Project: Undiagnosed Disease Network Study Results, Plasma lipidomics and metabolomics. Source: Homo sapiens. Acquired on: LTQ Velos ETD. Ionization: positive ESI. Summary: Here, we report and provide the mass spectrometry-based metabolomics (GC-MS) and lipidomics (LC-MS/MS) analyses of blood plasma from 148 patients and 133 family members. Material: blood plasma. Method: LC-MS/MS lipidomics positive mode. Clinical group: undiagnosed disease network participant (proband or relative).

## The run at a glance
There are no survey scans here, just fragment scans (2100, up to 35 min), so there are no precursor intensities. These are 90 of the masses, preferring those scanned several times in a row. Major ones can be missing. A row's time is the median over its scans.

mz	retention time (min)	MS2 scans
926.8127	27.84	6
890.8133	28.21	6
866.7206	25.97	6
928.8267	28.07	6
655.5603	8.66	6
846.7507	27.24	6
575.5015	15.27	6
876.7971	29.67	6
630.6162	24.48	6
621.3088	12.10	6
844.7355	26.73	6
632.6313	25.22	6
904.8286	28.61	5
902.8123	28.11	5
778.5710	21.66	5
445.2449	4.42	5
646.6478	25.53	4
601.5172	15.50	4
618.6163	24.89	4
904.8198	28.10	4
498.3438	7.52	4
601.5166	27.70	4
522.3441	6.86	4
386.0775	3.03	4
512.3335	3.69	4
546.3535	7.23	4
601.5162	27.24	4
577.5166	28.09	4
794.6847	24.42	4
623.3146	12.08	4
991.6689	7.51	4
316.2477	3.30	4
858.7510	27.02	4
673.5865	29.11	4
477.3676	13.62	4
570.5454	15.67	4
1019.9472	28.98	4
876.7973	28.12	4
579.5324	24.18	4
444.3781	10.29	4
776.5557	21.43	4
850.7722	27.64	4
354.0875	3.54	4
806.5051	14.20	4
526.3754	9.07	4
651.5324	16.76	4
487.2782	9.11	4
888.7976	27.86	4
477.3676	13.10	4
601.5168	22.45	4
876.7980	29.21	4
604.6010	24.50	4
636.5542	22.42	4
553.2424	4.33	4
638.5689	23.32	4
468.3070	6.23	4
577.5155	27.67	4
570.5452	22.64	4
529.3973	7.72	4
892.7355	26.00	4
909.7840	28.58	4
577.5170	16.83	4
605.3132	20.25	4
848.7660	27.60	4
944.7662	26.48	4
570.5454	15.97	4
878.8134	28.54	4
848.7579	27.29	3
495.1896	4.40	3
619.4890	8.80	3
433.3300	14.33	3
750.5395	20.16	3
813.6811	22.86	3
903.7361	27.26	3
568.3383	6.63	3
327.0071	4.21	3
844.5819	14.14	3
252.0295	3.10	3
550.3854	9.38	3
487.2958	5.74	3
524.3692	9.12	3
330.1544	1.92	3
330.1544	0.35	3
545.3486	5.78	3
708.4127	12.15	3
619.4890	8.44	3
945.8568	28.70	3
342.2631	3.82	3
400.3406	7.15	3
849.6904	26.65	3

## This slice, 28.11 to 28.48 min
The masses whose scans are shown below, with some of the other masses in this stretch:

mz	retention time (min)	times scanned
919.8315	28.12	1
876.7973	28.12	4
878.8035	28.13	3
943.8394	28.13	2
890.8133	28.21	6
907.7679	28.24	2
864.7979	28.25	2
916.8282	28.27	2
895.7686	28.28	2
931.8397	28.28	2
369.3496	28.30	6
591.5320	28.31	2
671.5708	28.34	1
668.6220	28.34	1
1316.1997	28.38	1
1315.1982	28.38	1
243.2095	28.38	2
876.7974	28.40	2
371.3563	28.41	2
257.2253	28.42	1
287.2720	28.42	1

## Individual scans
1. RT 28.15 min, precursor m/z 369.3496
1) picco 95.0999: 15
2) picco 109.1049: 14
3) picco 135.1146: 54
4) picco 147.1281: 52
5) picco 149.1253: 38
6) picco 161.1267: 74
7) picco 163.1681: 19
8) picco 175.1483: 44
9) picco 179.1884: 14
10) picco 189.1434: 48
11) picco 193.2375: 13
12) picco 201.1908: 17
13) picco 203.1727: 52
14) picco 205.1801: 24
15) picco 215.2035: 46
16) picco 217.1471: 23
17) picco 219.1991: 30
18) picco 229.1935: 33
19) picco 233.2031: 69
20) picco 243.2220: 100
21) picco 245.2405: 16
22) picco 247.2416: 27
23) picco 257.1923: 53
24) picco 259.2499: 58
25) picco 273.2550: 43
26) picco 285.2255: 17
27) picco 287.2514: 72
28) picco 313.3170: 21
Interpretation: Best ion formula, uncertain: C27H45+. This scan alone may not settle the call. Much of the strong signal is not assigned to this ion.

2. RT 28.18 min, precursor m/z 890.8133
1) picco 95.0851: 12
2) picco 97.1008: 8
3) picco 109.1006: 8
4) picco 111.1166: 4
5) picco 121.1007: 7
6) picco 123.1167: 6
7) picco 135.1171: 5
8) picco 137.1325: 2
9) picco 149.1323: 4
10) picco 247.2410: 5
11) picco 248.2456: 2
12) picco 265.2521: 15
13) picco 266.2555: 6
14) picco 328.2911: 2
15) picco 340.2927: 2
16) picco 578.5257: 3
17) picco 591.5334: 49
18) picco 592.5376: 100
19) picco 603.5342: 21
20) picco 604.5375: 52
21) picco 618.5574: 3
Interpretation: Lipid: TG 53:2 (C56H104O6, [M+NH4]+).
Assigned peaks: 603.5342 C39H71O4+ | 591.5334 C38H71O4+ | 265.2521 C18H33O+ | 247.2410 C18H31+ | 135.1171 C10H15+ | 123.1167 C9H15+ | 121.1007 C9H13+ | 109.1006 C8H13+ | 97.1008 C7H13+ | 95.0851 C7H11+

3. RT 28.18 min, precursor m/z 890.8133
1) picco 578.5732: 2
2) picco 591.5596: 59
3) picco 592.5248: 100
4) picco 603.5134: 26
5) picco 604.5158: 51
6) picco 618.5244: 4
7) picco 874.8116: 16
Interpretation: Best ion formula, uncertain: C56H108NO6+.

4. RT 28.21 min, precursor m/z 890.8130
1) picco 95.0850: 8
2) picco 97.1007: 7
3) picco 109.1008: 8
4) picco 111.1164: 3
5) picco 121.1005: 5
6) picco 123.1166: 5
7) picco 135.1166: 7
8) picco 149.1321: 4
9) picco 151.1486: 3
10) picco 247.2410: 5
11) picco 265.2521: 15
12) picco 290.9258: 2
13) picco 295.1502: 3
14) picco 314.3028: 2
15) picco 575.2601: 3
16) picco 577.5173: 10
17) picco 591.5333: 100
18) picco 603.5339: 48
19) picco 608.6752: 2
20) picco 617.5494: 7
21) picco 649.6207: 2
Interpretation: triacylglycerol; TG 53:2; C56H104O6; [M+NH4]+.
Assigned peaks: 617.5494 C40H73O4+ | 603.5339 C39H71O4+ | 591.5333 C38H71O4+ | 577.5173 C37H69O4+ | 265.2521 C18H33O+ | 247.2410 C18H31+ | 135.1166 C10H15+ | 123.1166 C9H15+ | 121.1005 C9H13+ | 109.1008 C8H13+ | 97.1007 C7H13+ | 95.0850 C7H11+

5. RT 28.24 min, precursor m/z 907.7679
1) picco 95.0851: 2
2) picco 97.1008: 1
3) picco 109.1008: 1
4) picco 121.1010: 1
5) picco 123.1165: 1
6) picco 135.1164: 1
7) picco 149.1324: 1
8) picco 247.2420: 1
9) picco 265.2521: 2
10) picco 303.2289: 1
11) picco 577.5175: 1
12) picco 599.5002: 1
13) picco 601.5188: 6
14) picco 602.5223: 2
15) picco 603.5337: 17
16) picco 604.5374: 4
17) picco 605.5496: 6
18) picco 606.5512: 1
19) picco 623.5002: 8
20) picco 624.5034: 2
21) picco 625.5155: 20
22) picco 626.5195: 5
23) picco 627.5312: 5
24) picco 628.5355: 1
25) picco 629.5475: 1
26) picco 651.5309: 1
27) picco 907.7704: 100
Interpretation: C57H104NaO6+; most likely C57H104O6 as [M+Na]+. No structure assigned. (p = 0.98).
Assigned peaks: 907.7704 C57H104NaO6+ precursor | 651.5309 C41H72NaO4+ | 623.5002 C39H68NaO4+ | 605.5496 C39H73O4+ | 603.5337 C39H71O4+ | 601.5188 C39H69O4+ | 577.5175 C37H69O4+ | 265.2521 C18H33O+ | 135.1164 C10H15+ | 121.1010 C9H13+ | 109.1008 C8H13+ | 95.0851 C7H11+

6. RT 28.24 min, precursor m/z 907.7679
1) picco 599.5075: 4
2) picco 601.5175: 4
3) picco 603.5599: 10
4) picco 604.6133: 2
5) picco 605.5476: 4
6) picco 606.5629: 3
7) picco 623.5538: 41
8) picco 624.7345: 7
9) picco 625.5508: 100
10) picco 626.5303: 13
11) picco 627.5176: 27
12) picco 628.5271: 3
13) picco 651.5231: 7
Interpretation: Best ion formula, uncertain: C57H104NaO6+.
Assigned peaks: 625.5508 C40H74NaO3+ | 601.5175 C39H69O4+

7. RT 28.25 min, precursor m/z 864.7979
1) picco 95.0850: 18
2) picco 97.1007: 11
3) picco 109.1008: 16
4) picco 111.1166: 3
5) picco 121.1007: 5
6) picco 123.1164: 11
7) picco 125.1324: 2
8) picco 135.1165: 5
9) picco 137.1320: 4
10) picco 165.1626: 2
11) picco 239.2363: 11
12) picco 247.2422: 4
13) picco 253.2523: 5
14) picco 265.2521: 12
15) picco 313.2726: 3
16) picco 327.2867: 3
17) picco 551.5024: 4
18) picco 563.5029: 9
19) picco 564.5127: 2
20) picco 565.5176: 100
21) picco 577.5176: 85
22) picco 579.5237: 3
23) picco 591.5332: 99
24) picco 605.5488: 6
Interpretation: Lipid: TG 51:1 (C54H102O6, [M+NH4]+).
Assigned peaks: 605.5488 C39H73O4+ | 591.5332 C38H71O4+ | 577.5176 C37H69O4+ | 565.5176 C36H69O4+ | 563.5029 C36H67O4+ | 265.2521 C18H33O+ | 253.2523 C17H33O+ | 239.2363 C16H31O+ | 137.1320 C10H17+ | 135.1165 C10H15+ | 123.1164 C9H15+ | 121.1007 C9H13+ | 109.1008 C8H13+ | 97.1007 C7H13+ | 95.0850 C7H11+

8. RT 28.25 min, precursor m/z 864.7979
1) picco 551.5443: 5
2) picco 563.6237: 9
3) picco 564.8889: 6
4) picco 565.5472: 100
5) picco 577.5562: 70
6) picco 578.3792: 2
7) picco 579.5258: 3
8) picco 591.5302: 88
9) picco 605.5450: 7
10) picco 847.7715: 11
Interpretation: Best ion formula, uncertain: C54H106NO6+. This scan alone may not settle the call.

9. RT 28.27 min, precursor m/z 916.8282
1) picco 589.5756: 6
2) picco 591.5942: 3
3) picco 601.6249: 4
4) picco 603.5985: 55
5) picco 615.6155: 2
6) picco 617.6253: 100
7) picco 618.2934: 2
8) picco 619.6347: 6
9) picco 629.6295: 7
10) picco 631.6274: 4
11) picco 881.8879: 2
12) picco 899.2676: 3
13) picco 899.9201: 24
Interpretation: Ion formula C58H110NO6+; adduct and structure open. This scan alone may not settle the call.

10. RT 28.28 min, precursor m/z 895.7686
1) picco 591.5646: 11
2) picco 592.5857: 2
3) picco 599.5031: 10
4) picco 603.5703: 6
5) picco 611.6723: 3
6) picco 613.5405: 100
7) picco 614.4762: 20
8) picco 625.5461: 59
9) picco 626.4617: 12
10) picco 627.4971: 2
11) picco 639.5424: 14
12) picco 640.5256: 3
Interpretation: Elutes with scan 2, and together they fit one molecule, C56H104O6, as [M+NH4]+ there and [M+Na]+ here. That would make the ion C56H104NaO6+.

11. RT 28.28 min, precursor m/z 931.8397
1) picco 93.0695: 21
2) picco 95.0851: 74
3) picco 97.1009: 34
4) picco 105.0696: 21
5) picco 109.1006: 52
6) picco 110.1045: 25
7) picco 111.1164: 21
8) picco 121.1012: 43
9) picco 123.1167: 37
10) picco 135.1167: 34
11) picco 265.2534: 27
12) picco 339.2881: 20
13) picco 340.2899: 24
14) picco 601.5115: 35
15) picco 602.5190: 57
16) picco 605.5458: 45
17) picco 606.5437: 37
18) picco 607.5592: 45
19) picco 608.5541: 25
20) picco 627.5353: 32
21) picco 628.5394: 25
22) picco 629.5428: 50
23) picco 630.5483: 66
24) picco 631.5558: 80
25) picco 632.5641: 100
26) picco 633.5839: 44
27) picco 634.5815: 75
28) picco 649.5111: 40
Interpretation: Best ion formula, uncertain: C58H111N2O6+. Another ion of the same compound would help confirm this.

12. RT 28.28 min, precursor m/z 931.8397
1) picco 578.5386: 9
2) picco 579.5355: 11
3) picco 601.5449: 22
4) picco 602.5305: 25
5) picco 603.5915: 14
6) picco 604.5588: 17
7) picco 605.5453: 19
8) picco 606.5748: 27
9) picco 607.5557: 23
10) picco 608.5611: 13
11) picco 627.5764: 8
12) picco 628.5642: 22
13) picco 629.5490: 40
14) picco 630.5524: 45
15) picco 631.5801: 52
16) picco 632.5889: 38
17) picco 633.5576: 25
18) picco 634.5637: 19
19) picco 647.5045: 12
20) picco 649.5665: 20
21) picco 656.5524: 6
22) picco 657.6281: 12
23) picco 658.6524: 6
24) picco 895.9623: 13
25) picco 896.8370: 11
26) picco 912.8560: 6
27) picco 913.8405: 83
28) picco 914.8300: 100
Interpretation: Best ion formula, uncertain: C58H111N2O6+. Another ion of the same compound would help confirm this.

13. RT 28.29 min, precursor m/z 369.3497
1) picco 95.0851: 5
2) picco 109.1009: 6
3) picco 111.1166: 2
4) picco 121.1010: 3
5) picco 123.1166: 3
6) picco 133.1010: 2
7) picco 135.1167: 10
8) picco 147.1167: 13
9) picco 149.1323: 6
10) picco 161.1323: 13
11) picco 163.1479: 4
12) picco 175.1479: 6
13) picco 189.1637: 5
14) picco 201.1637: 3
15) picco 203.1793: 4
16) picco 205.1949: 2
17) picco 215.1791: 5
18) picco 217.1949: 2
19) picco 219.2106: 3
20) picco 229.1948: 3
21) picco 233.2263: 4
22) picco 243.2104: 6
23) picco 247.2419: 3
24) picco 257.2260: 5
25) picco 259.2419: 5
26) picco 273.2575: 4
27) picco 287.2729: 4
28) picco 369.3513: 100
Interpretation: Ion formula C27H45+; adduct and structure open. (p = 1.00).
Assigned peaks: 369.3513 C27H45+ precursor | 287.2729 C21H35+ (loss of C6H10) | 273.2575 C20H33+ (loss of C7H12) | 259.2419 C19H31+ | 257.2260 C19H29+ | 247.2419 C18H31+ | 243.2104 C18H27+ | 233.2263 C17H29+ | 229.1948 C17H25+ | 219.2106 C16H27+ | 217.1949 C16H25+ | 215.1791 C16H23+ | 205.1949 C15H25+ | 203.1793 C15H23+ | 201.1637 C15H21+ | 189.1637 C14H21+ | 175.1479 C13H19+ | 163.1479 C12H19+ | 161.1323 C12H17+ | 149.1323 C11H17+ | 147.1167 C11H15+ | 135.1167 C10H15+ | 133.1010 C10H13+ | 123.1166 C9H15+ | 121.1010 C9H13+ | 111.1166 C8H15+ | 109.1009 C8H13+ | 95.0851 C7H11+

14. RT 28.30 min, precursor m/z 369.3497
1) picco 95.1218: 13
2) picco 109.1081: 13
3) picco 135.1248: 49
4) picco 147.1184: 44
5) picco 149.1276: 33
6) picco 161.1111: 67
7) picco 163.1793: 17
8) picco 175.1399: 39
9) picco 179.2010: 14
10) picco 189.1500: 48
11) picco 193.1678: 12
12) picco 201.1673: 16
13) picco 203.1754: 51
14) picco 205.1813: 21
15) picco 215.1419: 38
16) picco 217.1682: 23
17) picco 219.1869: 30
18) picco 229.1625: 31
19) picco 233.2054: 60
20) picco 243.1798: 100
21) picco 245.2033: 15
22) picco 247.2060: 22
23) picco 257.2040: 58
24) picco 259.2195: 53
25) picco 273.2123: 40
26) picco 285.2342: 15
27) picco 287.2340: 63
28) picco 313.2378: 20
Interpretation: Ion formula C27H45+; adduct and structure open. This scan alone may not settle the call. Much of the strong signal is not assigned to this ion.

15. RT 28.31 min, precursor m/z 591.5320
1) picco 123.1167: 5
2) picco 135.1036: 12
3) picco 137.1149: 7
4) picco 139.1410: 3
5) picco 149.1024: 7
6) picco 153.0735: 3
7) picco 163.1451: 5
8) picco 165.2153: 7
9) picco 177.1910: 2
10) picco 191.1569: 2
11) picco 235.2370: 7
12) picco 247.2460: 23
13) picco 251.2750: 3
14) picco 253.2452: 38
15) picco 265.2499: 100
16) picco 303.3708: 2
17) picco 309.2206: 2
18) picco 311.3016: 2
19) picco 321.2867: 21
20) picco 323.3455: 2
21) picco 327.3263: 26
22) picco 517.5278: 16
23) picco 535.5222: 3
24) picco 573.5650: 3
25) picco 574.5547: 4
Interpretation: Best ion formula, uncertain: C38H71O4+.

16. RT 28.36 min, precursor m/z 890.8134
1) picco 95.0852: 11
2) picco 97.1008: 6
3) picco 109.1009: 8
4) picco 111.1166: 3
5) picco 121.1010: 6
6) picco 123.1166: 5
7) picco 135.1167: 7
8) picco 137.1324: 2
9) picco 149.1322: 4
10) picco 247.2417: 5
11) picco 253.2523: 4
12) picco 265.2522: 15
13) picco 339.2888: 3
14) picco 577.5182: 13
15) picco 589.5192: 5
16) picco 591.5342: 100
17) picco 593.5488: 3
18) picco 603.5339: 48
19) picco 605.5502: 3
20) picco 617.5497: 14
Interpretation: Lipid: TG 53:2 (C56H104O6, [M+NH4]+).
Assigned peaks: 617.5497 C40H73O4+ | 603.5339 C39H71O4+ | 591.5342 C38H71O4+ | 589.5192 C38H69O4+ | 577.5182 C37H69O4+ | 265.2522 C18H33O+ | 247.2417 C18H31+ | 135.1167 C10H15+ | 123.1166 C9H15+ | 121.1010 C9H13+ | 109.1009 C8H13+ | 97.1008 C7H13+ | 95.0852 C7H11+

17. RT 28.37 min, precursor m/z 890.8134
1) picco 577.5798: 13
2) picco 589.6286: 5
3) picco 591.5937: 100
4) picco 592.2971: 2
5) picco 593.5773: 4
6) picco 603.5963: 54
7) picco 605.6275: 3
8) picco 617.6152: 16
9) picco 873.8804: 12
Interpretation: Best ion formula, uncertain: C56H108NO6+. This scan alone may not settle the call. (p = 0.78).
Assigned peaks: 589.6286 C41H81O+

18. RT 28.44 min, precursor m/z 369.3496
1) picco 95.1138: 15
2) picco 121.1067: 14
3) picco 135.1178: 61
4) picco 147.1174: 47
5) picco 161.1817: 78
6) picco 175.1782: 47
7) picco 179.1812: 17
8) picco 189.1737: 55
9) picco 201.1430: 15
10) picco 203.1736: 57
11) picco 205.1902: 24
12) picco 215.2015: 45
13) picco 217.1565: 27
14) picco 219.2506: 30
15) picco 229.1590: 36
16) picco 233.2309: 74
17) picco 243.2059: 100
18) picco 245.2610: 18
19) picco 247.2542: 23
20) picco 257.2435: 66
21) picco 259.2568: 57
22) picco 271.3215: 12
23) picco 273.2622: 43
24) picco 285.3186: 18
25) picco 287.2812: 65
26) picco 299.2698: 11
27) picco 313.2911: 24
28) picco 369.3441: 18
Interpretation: Best ion formula, uncertain: C27H45+. This scan alone may not settle the call. Much of the strong signal is not assigned to this ion.

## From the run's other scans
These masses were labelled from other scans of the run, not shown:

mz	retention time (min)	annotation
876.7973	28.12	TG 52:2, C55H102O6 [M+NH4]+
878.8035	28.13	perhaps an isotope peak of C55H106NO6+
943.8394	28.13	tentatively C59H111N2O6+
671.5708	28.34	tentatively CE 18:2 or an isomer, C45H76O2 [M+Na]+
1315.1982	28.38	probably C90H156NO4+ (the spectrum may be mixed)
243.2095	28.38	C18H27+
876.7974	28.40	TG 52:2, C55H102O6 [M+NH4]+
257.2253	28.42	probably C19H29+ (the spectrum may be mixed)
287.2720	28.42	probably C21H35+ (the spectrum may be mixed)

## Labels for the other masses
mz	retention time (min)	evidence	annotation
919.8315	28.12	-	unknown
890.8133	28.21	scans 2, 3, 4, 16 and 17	TG 53:2, C56H104O6 [M+NH4]+
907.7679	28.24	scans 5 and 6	probably C57H104O6 [M+Na]+
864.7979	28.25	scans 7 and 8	TG 51:1, C54H102O6 [M+NH4]+
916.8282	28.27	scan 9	probably C58H110NO6+
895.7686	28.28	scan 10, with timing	probably [M+Na]+ of the molecule that gives 890.8133 (TG 53:2)
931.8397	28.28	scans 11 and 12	tentatively C58H111N2O6+
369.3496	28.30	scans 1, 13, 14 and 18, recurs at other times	tentatively C27H45+ (the spectrum may be mixed) (perhaps background, or a peak's tail)
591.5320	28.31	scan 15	tentatively C38H71O4+
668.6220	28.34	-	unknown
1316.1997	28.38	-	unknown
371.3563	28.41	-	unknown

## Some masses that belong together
- At 28.21 min, 2 masses probably come from one molecule, TG 53:2 (C56H104O6): 890.8133 [M+NH4]+ and 895.7686 [M+Na]+.